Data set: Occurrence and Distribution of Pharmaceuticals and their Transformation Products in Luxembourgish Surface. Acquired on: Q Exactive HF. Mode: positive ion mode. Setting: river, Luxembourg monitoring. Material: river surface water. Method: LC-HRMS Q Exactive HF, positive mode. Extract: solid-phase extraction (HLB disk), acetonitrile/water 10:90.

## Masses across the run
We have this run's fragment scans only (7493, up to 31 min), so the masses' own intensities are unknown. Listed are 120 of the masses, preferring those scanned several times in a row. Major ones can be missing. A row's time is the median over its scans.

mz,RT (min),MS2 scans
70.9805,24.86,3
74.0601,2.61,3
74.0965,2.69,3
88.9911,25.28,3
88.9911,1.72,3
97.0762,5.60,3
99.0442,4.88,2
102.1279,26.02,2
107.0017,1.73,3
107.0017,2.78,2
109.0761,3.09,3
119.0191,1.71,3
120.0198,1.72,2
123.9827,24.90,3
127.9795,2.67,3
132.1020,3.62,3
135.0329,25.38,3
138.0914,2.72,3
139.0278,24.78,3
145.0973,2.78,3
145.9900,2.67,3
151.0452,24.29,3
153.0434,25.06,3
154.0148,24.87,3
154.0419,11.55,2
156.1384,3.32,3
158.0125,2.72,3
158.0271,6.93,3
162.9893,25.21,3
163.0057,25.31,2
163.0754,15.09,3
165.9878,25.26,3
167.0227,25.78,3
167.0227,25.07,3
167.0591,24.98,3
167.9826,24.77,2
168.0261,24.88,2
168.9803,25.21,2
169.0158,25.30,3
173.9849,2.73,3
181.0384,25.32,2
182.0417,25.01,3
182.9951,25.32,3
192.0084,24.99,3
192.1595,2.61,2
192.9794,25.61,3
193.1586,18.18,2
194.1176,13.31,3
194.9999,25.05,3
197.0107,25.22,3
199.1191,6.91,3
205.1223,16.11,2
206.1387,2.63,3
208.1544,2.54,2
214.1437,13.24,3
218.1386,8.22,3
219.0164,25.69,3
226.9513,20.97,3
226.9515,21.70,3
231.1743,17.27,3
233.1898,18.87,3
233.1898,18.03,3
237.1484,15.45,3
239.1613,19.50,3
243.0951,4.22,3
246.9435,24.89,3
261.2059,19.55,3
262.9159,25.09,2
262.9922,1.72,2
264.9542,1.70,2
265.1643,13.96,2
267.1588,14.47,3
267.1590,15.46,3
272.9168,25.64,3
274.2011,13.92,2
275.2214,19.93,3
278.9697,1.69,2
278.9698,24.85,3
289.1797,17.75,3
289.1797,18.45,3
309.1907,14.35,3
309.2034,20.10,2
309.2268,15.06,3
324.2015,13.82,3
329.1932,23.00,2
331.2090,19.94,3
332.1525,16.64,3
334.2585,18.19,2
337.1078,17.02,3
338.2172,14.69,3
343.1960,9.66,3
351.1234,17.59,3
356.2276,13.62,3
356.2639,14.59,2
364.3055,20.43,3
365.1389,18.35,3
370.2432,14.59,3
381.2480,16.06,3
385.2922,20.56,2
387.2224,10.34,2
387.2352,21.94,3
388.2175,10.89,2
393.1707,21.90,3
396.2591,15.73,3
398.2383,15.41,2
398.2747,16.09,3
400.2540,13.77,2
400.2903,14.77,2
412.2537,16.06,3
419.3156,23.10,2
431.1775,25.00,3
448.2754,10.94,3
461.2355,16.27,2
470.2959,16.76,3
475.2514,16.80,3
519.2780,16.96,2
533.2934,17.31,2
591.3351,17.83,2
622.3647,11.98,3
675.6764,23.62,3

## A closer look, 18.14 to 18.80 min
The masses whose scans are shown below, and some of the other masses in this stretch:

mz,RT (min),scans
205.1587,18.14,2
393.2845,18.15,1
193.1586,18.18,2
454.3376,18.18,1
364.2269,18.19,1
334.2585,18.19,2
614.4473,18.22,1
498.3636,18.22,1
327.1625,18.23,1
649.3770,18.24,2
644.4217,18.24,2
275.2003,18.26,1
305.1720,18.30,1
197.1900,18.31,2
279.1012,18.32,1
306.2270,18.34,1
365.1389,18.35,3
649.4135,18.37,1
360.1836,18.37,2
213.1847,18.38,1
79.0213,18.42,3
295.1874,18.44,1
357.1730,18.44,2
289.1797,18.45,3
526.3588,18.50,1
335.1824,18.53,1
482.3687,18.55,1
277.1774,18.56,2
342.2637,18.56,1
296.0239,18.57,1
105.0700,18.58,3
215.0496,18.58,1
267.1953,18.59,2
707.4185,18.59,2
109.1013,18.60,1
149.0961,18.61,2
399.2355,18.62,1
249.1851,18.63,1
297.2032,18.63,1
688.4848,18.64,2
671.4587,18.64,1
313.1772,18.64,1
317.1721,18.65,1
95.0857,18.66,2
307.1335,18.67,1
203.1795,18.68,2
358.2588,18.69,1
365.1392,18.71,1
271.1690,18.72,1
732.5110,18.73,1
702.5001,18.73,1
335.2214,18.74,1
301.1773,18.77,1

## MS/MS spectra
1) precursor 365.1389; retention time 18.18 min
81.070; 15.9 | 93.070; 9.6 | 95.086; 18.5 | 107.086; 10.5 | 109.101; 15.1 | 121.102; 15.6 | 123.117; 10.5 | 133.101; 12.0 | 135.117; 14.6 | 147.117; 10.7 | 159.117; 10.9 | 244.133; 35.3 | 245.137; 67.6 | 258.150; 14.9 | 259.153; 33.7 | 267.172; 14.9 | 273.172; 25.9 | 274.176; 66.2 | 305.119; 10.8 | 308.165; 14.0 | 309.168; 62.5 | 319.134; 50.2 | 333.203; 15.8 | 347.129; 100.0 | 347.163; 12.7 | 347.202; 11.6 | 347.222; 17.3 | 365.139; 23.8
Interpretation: Precursor loses H2O to 347.129, CH2O2 to 319.134, C2H4O2 to 305.119. By mass alone: 159.117 C12H15+, 147.117 C11H15+, 135.117 C10H15+, 133.101 C10H13+, 123.117 C9H15+, 121.102 C9H13+, 109.101 C8H13+, 107.086 C8H11+, 95.086 C7H11+, 93.070 C7H9+, 81.070 C6H9+.

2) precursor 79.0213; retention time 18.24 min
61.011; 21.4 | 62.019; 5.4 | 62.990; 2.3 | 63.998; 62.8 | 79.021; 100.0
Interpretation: Best structure, with high confidence: Dimethyl sulfoxide, C[S+](C)[O-] (C2H6OS, [M+H]+). (p = 0.90).
Ranked candidates for C2H6OS [M+H]+:
  Dimethyl sulfoxide, C[S+](C)[O-]: 0.90
  none of these: 0.10
Annotated peaks:
  79.021 C2H7OS+ precursor
  61.011 C2H5S+ (loss of H2O)

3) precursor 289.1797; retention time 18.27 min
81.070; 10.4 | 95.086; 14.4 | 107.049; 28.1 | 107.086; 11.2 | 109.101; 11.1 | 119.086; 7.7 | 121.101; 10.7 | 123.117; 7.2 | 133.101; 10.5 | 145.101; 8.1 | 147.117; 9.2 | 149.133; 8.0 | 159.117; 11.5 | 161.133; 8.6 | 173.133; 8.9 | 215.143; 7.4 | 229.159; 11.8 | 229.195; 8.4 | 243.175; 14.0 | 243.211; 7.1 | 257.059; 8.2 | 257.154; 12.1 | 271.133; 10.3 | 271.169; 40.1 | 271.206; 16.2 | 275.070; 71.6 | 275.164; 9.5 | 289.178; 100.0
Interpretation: Precursor loses H2O to 271.169, CH4O to 257.154, CH2O2 to 243.175, C2H4O2 to 229.159. By mass alone: 173.133 C13H17+, 161.133 C12H17+, 159.117 C12H15+, 149.133 C11H17+, 147.117 C11H15+, 145.101 C11H13+, 133.101 C10H13+, 123.117 C9H15+, 121.101 C9H13+, 119.086 C9H11+, 109.101 C8H13+, 107.086 C8H11+, 107.049 C7H7O+, 95.086 C7H11+, 81.070 C6H9+.

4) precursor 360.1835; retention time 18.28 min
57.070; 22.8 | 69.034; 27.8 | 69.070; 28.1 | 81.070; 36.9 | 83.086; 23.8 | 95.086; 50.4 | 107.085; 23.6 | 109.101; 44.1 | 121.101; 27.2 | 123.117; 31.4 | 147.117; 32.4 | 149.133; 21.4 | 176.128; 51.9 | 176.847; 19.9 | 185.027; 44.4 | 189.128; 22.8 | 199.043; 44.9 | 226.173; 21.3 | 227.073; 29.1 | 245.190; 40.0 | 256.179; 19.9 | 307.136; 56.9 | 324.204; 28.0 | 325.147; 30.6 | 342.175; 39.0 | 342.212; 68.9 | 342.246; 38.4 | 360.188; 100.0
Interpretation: Best ion formula, uncertain: C17H30NO5S+. (p = 0.60).
Annotated peaks:
  360.188 C17H30NO5S+ precursor
  342.175 C17H28NO4S+ (loss of H2O)
  325.147 C17H25O4S+ (loss of H2O + NH3)
  307.136 C17H23O3S+ (loss of 2 H2O + NH3)
  227.073 C11H15O3S+ (loss of C6H15NO2)
  199.043 C9H11O3S+ (loss of C8H19NO2)
  189.128 C13H17O+
  185.027 C8H9O3S+ (loss of C9H21NO2)
  176.128 C8H18NO3+ (loss of C9H12O2S)
  149.133 C11H17+
  147.117 C11H15+
  123.117 C9H15+
  121.101 C9H13+
  109.101 C8H13+
  107.085 C8H11+
  95.086 C7H11+
  83.086 C6H11+
  81.070 C6H9+
  69.070 C5H9+
  69.034 C4H5O+
  57.070 C4H9+

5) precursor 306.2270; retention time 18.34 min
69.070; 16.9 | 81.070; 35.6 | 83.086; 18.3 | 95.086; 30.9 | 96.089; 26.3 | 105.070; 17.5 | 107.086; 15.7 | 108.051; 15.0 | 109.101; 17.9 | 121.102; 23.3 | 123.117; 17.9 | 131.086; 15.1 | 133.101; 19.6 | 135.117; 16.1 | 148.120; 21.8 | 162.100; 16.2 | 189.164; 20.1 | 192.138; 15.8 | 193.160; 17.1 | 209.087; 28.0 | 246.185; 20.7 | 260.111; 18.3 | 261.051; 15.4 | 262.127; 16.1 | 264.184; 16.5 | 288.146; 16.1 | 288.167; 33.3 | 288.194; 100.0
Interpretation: By mass alone: 135.117 C10H15+, 133.101 C10H13+, 131.086 C10H11+, 123.117 C9H15+, 121.102 C9H13+, 109.101 C8H13+, 107.086 C8H11+, 105.070 C8H9+, 95.086 C7H11+, 83.086 C6H11+, 81.070 C6H9+, 69.070 C5H9+.

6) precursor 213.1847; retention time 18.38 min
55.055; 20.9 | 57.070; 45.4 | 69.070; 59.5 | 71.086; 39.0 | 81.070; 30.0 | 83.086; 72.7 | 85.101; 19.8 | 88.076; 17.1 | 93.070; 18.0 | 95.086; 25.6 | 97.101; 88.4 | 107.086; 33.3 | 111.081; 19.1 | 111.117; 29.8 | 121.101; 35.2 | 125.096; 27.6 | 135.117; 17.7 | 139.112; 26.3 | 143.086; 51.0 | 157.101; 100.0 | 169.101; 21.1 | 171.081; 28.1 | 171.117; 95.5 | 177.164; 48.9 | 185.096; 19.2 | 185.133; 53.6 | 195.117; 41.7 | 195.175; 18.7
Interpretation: The ion is C13H25O2+. (p = 1.00).
Annotated peaks:
  195.175 C13H23O+ (loss of H2O)
  177.164 C13H21+ (loss of 2 H2O)
  139.112 C9H15O+ (loss of C4H10O)
  135.117 C10H15+
  125.096 C8H13O+ (loss of C5H12O)
  111.117 C8H15+ (loss of C5H10O2)
  111.081 C7H11O+ (loss of C6H14O)
  107.086 C8H11+
  97.101 C7H13+ (loss of C6H12O2)
  95.086 C7H11+ (loss of C6H14O2)
  93.070 C7H9+
  85.101 C6H13+ (loss of C7H12O2)
  83.086 C6H11+ (loss of C7H14O2)
  81.070 C6H9+ (loss of C7H16O2)
  71.086 C5H11+ (loss of C8H14O2)
  69.070 C5H9+ (loss of C8H16O2)
  57.070 C4H9+ (loss of C9H16O2)
  55.055 C4H7+ (loss of C9H18O2)

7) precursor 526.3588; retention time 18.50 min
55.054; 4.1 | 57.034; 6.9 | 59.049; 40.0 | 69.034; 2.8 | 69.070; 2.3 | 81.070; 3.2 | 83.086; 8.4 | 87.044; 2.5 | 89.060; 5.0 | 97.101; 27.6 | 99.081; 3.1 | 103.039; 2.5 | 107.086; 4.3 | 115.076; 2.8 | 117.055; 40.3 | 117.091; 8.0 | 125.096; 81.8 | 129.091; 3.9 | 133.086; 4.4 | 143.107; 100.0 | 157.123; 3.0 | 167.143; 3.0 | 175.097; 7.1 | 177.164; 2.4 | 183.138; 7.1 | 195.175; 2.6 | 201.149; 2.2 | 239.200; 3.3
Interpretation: Ion C25H52NO10+, likely [M+NH4]+ of C25H48O10; structure open. (p = 0.94).
Annotated peaks:
  183.138 C11H19O2+
  175.097 C8H15O4+
  143.107 C8H15O2+
  133.086 C6H13O3+
  125.096 C8H13O+
  117.091 C6H13O2+
  117.055 C5H9O3+
  107.086 C8H11+
  97.101 C7H13+
  89.060 C4H9O2+
  83.086 C6H11+
  59.049 C3H7O+
  57.034 C3H5O+
  55.054 C4H7+

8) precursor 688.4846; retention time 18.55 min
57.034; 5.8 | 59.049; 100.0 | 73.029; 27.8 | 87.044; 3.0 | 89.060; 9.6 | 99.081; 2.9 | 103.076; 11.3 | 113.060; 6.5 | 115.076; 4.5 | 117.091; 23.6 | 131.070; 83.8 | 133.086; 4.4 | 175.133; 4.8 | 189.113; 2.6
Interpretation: Tentatively CC(O)COC(C)COC(C)COC(C)COC(C)COC(C)COC(C)COC(C)COC(C)COC(C)COCCC(=O)O (C33H66O13, [M+NH4]+). (p = 0.67).
Ranked candidates for C33H66O13 [M+NH4]+:
  CC(O)COC(C)COC(C)COC(C)COC(C)COC(C)COC(C)COC(C)COC(C)COC(C)COCCC(=O)O: 0.67
  none of these: 0.33
Annotated peaks:
  175.133 C9H19O3+
  133.086 C6H13O3+
  131.070 C6H11O3+
  117.091 C6H13O2+
  115.076 C6H11O2+
  113.060 C6H9O2+
  103.076 C5H11O2+
  89.060 C4H9O2+
  73.029 C3H5O2+
  59.049 C3H7O+
  57.034 C3H5O+

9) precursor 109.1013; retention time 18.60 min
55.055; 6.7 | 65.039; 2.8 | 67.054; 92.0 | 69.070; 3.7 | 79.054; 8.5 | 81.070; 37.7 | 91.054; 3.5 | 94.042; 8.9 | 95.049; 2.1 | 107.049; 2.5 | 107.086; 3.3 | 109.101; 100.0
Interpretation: The ion is C8H13+. (p = 1.00).
Annotated peaks:
  109.101 C8H13+ precursor
  81.070 C6H9+ (loss of C2H4)
  79.054 C6H7+ (loss of C2H6)
  69.070 C5H9+ (loss of C3H4)
  67.054 C5H7+ (loss of C3H6)
  55.055 C4H7+ (loss of C4H6)

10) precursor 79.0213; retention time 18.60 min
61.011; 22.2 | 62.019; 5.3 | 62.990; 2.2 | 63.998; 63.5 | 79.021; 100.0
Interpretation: Best structure, with high confidence: Dimethyl sulfoxide, C[S+](C)[O-] (C2H6OS, [M+H]+). (p = 0.90).
Ranked candidates for C2H6OS [M+H]+:
  Dimethyl sulfoxide, C[S+](C)[O-]: 0.90
  none of these: 0.10
Annotated peaks:
  79.021 C2H7OS+ precursor
  61.011 C2H5S+ (loss of H2O)

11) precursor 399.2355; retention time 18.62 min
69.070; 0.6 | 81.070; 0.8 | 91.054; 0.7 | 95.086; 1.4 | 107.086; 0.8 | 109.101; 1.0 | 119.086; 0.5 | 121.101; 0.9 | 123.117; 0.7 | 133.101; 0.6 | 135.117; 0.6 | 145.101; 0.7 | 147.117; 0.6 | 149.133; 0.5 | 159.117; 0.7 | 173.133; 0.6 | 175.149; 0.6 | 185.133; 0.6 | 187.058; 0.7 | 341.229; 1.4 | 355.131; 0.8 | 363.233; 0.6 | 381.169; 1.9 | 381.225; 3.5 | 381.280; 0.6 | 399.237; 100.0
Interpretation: Precursor loses H2O to 381.225. By mass alone: 173.133 C13H17+, 159.117 C12H15+, 149.133 C11H17+, 147.117 C11H15+, 145.101 C11H13+, 135.117 C10H15+, 133.101 C10H13+, 123.117 C9H15+, 121.101 C9H13+, 119.086 C9H11+, 109.101 C8H13+, 107.086 C8H11+, 95.086 C7H11+, 91.054 C7H7+, 81.070 C6H9+, 69.070 C5H9+. Commonly read as 91.054 (benzyl or tropylium), though other structures fit.

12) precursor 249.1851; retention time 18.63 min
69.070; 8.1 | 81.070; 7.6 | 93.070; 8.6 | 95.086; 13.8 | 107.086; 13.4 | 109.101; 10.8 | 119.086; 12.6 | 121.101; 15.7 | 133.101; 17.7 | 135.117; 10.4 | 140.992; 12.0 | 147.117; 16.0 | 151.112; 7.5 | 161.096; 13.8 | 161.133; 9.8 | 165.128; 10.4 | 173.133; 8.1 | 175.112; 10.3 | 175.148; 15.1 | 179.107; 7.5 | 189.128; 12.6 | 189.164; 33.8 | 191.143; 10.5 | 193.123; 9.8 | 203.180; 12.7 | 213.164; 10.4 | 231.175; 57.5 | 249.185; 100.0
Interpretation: The ion is C16H25O2+. (p = 1.00).
Annotated peaks:
  249.185 C16H25O2+ precursor
  231.175 C16H23O+ (loss of H2O)
  213.164 C16H21+ (loss of 2 H2O)
  203.180 C15H23+ (loss of CH2O2)
  193.123 C12H17O2+ (loss of C4H8)
  191.143 C13H19O+ (loss of C3H6O)
  189.164 C14H21+ (loss of C2H4O2)
  189.128 C13H17O+ (loss of C3H8O)
  179.107 C11H15O2+ (loss of C5H10)
  175.148 C13H19+ (loss of C3H6O2)
  175.112 C12H15O+ (loss of C4H10O)
  173.133 C13H17+ (loss of C3H8O2)
  165.128 C11H17O+ (loss of C5H8O)
  161.133 C12H17+ (loss of C4H8O2)
  161.096 C11H13O+ (loss of C5H12O)
  151.112 C10H15O+ (loss of C6H10O)
  147.117 C11H15+ (loss of C5H10O2)
  135.117 C10H15+ (loss of C6H10O2)
  133.101 C10H13+ (loss of C6H12O2)
  121.101 C9H13+ (loss of C7H12O2)
  119.086 C9H11+ (loss of C7H14O2)
  109.101 C8H13+ (loss of C8H12O2)
  107.086 C8H11+ (loss of C8H14O2)
  95.086 C7H11+ (loss of C9H14O2)
  93.070 C7H9+ (loss of C9H16O2)
  81.070 C6H9+ (loss of C10H16O2)
  69.070 C5H9+ (loss of C11H16O2)

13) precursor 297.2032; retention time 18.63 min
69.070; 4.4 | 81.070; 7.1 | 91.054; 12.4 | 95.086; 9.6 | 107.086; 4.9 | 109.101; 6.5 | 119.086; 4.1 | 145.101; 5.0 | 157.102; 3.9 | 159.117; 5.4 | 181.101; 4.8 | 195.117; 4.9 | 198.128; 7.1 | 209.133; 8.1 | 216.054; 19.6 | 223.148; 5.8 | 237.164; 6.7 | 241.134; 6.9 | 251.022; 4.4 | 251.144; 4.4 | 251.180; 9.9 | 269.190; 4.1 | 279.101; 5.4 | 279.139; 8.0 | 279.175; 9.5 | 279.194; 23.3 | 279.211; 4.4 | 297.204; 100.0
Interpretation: Precursor loses H2O to 279.194. By mass alone: 95.086 C7H11+, 91.054 C7H7+, 81.070 C6H9+, 69.070 C5H9+. Commonly read as 91.054 (benzyl or tropylium), though other structures fit.

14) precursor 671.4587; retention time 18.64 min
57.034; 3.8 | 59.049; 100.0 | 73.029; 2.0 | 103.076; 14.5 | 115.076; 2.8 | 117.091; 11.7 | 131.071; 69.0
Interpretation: Comes out with scan 8, and the two masses fit one molecule, C33H66O13, as [M+NH4]+ there and [M+H]+ here. The ion is then C33H67O13+.
Annotated peaks:
  131.071 C6H11O3+
  117.091 C6H13O2+
  103.076 C5H11O2+
  59.049 C3H7O+

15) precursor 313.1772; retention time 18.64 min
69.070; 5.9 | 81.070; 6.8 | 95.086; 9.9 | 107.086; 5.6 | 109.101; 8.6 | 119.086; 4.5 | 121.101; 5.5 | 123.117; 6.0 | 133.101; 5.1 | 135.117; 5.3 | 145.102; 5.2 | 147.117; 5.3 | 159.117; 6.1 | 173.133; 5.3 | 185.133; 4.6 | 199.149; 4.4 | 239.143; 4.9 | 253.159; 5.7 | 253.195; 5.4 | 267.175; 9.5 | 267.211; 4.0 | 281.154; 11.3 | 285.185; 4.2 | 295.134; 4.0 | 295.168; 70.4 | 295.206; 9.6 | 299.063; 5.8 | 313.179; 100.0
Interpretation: Best ion formula, uncertain: C18H26NaO3+. This ion alone may not settle the call. (p = 0.53).
Annotated peaks:
  313.179 C18H26NaO3+ precursor
  295.168 C18H24NaO2+ (loss of H2O)
  253.159 C18H21O+
  239.143 C17H19O+
  199.149 C15H19+ (loss of C3H7NaO3)
  185.133 C14H17+ (loss of C4H9NaO3)
  173.133 C13H17+ (loss of C5H9NaO3)
  159.117 C12H15+ (loss of C6H11NaO3)
  147.117 C11H15+ (loss of C7H11NaO3)
  145.102 C11H13+ (loss of C7H13NaO3)
  135.117 C10H15+ (loss of C8H11NaO3)
  133.101 C10H13+ (loss of C8H13NaO3)
  123.117 C9H15+ (loss of C9H11NaO3)
  121.101 C9H13+ (loss of C9H13NaO3)
  119.086 C9H11+ (loss of C9H15NaO3)
  109.101 C8H13+
  107.086 C8H11+
  95.086 C7H11+
  81.070 C6H9+
  69.070 C5H9+

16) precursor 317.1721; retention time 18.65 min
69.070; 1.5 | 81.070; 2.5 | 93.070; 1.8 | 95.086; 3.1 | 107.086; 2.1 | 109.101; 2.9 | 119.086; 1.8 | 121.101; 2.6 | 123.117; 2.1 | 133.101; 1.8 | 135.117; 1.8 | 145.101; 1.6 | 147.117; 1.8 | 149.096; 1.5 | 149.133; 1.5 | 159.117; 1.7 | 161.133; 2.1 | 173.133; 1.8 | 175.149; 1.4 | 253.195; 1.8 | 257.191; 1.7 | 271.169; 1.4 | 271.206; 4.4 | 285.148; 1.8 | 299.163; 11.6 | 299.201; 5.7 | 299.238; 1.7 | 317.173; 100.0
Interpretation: Best ion formula, uncertain: C17H26NaO4+. (p = 0.72).
Annotated peaks:
  317.173 C17H26NaO4+ precursor
  299.163 C17H24NaO3+ (loss of H2O)
  175.149 C13H19+ (loss of C4H7NaO4)
  173.133 C13H17+ (loss of C4H9NaO4)
  161.133 C12H17+ (loss of C5H9NaO4)
  159.117 C12H15+ (loss of C5H11NaO4)
  149.133 C11H17+ (loss of C6H9NaO4)
  149.096 C10H13O+ (loss of C7H13NaO3)
  147.117 C11H15+ (loss of C6H11NaO4)
  145.101 C11H13+ (loss of C6H13NaO4)
  135.117 C10H15+ (loss of C7H11NaO4)
  133.101 C10H13+ (loss of C7H13NaO4)
  123.117 C9H15+ (loss of C8H11NaO4)
  121.101 C9H13+ (loss of C8H13NaO4)
  119.086 C9H11+ (loss of C8H15NaO4)
  109.101 C8H13+
  107.086 C8H11+
  95.086 C7H11+
  93.070 C7H9+
  81.070 C6H9+
  69.070 C5H9+

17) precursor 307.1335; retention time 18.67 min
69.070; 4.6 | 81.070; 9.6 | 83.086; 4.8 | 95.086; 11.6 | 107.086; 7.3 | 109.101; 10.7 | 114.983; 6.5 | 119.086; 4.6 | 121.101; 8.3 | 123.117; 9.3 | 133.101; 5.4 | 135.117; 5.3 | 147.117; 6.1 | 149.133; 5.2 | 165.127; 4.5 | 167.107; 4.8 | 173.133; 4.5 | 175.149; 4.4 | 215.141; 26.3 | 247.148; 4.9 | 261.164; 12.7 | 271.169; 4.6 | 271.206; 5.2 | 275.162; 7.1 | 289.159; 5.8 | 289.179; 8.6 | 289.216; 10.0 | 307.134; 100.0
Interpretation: By mass alone: 149.133 C11H17+, 135.117 C10H15+, 133.101 C10H13+, 123.117 C9H15+, 121.101 C9H13+, 119.086 C9H11+, 109.101 C8H13+, 107.086 C8H11+, 95.086 C7H11+, 83.086 C6H11+, 81.070 C6H9+, 69.070 C5H9+.

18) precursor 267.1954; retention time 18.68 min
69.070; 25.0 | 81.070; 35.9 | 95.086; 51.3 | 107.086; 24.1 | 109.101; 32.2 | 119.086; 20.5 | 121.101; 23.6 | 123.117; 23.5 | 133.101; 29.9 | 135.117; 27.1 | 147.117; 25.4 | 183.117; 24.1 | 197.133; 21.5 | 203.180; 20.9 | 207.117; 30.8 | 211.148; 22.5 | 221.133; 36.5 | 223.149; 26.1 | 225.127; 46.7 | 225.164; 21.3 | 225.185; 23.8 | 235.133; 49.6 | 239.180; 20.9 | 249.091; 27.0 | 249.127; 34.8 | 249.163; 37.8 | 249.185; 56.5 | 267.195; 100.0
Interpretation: The ion is C16H27O3+. (p = 0.98).
Ranked candidates for C16H26O3 [M+H]+:
  Juvenile hormone II acid, CCC1(C)OC1CCC(C)=CCCC(C)=CC(=O)O: 0.19
  CC1(C)CCCC2(C)C1CCC1(C)OC(=O)C(O)C12: 0.09
  CCC(=CCCC(C)=CC(=O)O)CCC1OC1(C)C: 0.06
  none of these: 0.66
Annotated peaks:
  267.195 C16H27O3+ precursor
  249.185 C16H25O2+ (loss of H2O)
  225.185 C14H25O2+ (loss of C2H2O)
  203.180 C15H23+ (loss of CH2O2 + H2O)
  197.133 C15H17+
  183.117 C14H15+
  147.117 C11H15+ (loss of C5H12O3)
  135.117 C10H15+ (loss of C6H12O3)
  133.101 C10H13+ (loss of C6H14O3)
  123.117 C9H15+ (loss of C7H12O3)
  121.101 C9H13+ (loss of C7H14O3)
  119.086 C9H11+ (loss of C7H16O3)
  109.101 C8H13+ (loss of C8H14O3)
  107.086 C8H11+ (loss of C8H16O3)
  95.086 C7H11+ (loss of C9H16O3)
  81.070 C6H9+ (loss of C10H18O3)
  69.070 C5H9+ (loss of C11H18O3)

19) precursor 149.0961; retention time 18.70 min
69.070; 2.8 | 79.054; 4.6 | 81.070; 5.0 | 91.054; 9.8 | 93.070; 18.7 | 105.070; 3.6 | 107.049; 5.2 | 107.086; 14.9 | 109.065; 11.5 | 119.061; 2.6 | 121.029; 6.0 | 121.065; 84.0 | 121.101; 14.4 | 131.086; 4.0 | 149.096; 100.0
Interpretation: The ion is C10H13O+. (p = 1.00).
Annotated peaks:
  149.096 C10H13O+ precursor
  131.086 C10H11+ (loss of H2O)
  121.101 C9H13+ (loss of CO)
  121.065 C8H9O+ (loss of C2H4)
  109.065 C7H9O+ (loss of C3H4)
  107.086 C8H11+ (loss of C2H2O)
  107.049 C7H7O+ (loss of C3H6)
  105.070 C8H9+ (loss of C2H4O)
  93.070 C7H9+ (loss of C3H4O)
  91.054 C7H7+ (loss of C3H6O)
  81.070 C6H9+ (loss of C4H4O)
  79.054 C6H7+ (loss of C4H6O)

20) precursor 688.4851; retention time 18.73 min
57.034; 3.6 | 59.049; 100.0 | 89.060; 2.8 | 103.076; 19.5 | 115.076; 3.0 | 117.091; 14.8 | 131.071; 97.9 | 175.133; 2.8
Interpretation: Ion C33H70NO13+, likely [M+NH4]+ of C33H66O13; structure open. (p = 0.96). Likely class: Organooxygen compounds.
Ranked candidates for C33H66O13 [M+NH4]+:
  CC(O)COC(C)COC(C)COC(C)COC(C)COC(C)COC(C)COC(C)COC(C)COC(C)COC(C)C(=O)O (in silico): 0.10
  CC(O)COC(C)COC(C)COC(C)COC(C)COC(C)COC(C)COC(C)COC(C)COC(C)COCCC(=O)O: 0.08
  none of these: 0.82
Annotated peaks:
  131.071 C6H11O3+
  117.091 C6H13O2+
  103.076 C5H11O2+
  59.049 C3H7O+

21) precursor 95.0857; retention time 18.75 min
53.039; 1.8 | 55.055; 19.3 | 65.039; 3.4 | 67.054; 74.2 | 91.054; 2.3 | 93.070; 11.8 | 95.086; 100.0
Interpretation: The ion is C7H11+. (p = 1.00).
Annotated peaks:
  95.086 C7H11+ precursor
  67.054 C5H7+ (loss of C2H4)
  65.039 C5H5+ (loss of C2H6)
  55.055 C4H7+ (loss of C3H4)

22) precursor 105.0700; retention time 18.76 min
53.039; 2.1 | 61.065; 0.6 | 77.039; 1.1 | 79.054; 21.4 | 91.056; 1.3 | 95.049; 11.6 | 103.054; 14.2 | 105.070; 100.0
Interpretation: The ion is C8H9+.

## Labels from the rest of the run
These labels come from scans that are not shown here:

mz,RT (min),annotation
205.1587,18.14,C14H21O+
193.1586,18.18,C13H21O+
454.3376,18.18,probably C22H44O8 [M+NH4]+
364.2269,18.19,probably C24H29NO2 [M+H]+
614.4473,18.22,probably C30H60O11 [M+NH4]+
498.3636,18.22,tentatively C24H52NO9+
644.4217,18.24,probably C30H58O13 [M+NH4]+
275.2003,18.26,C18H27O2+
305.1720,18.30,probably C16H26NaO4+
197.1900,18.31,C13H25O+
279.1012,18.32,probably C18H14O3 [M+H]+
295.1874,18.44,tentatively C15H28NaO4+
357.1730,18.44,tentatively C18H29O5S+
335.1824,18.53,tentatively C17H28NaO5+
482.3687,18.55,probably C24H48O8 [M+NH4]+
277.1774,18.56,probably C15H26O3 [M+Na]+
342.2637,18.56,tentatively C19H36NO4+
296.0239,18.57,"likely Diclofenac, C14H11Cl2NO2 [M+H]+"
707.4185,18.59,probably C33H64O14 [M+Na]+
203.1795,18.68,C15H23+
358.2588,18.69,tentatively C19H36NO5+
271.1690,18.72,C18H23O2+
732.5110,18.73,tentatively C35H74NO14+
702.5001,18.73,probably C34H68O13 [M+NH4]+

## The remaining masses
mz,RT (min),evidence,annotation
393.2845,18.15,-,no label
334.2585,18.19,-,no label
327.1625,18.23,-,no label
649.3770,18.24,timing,probably [M+Na]+ of the molecule that gives 644.4217 (C30H58O13)
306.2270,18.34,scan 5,no label
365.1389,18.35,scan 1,no label
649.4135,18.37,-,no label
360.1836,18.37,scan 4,tentatively C17H30NO5S+
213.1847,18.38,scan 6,C13H25O2+
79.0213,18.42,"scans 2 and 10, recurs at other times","Dimethyl sulfoxide, C2H6OS [M+H]+, usually a lab contaminant (perhaps background, or a peak's tail)"
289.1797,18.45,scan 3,no label
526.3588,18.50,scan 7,probably C25H48O10 [M+NH4]+
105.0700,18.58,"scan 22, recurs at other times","probably C8H9+ (perhaps background, or a peak's tail)"
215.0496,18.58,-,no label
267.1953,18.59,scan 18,C16H27O3+
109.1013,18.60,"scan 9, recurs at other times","C8H13+ (perhaps background, or a peak's tail)"
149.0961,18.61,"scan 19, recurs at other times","C10H13O+ (perhaps background, or a peak's tail)"
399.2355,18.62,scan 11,no label
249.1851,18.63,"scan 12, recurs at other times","C16H25O2+ (perhaps background, or a peak's tail)"
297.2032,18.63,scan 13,no label
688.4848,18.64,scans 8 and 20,"tentatively CC(O)COC(C)COC(C)COC(C)COC(C)COC(C)COC(C)COC(C)COC(C)COC(C)COCCC(=O)O, C33H66O13 [M+NH4]+, usually a lab contaminant"
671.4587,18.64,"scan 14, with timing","probably [M+H]+ of the molecule that gives 688.4848 (C33H66O13), usually a lab contaminant"
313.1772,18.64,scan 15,tentatively C18H26NaO3+
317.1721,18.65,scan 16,tentatively C17H26NaO4+
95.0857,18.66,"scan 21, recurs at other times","C7H11+ (perhaps background, or a peak's tail)"
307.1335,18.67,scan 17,no label
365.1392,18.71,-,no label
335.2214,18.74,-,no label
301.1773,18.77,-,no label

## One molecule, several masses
- At 18.24 min, 2 masses probably come from one molecule, C30H58O13: 644.4217 [M+NH4]+ and 649.3770 [M+Na]+.
- At 18.64 min, 2 masses probably come from one molecule, tentatively CC(O)COC(C)COC(C)COC(C)COC(C)COC(C)COC(C)COC(C)COC(C)COC(C)COCCC(=O)O (C33H66O13), usually a lab contaminant: 688.4848 [M+NH4]+ and 671.4587 [M+H]+.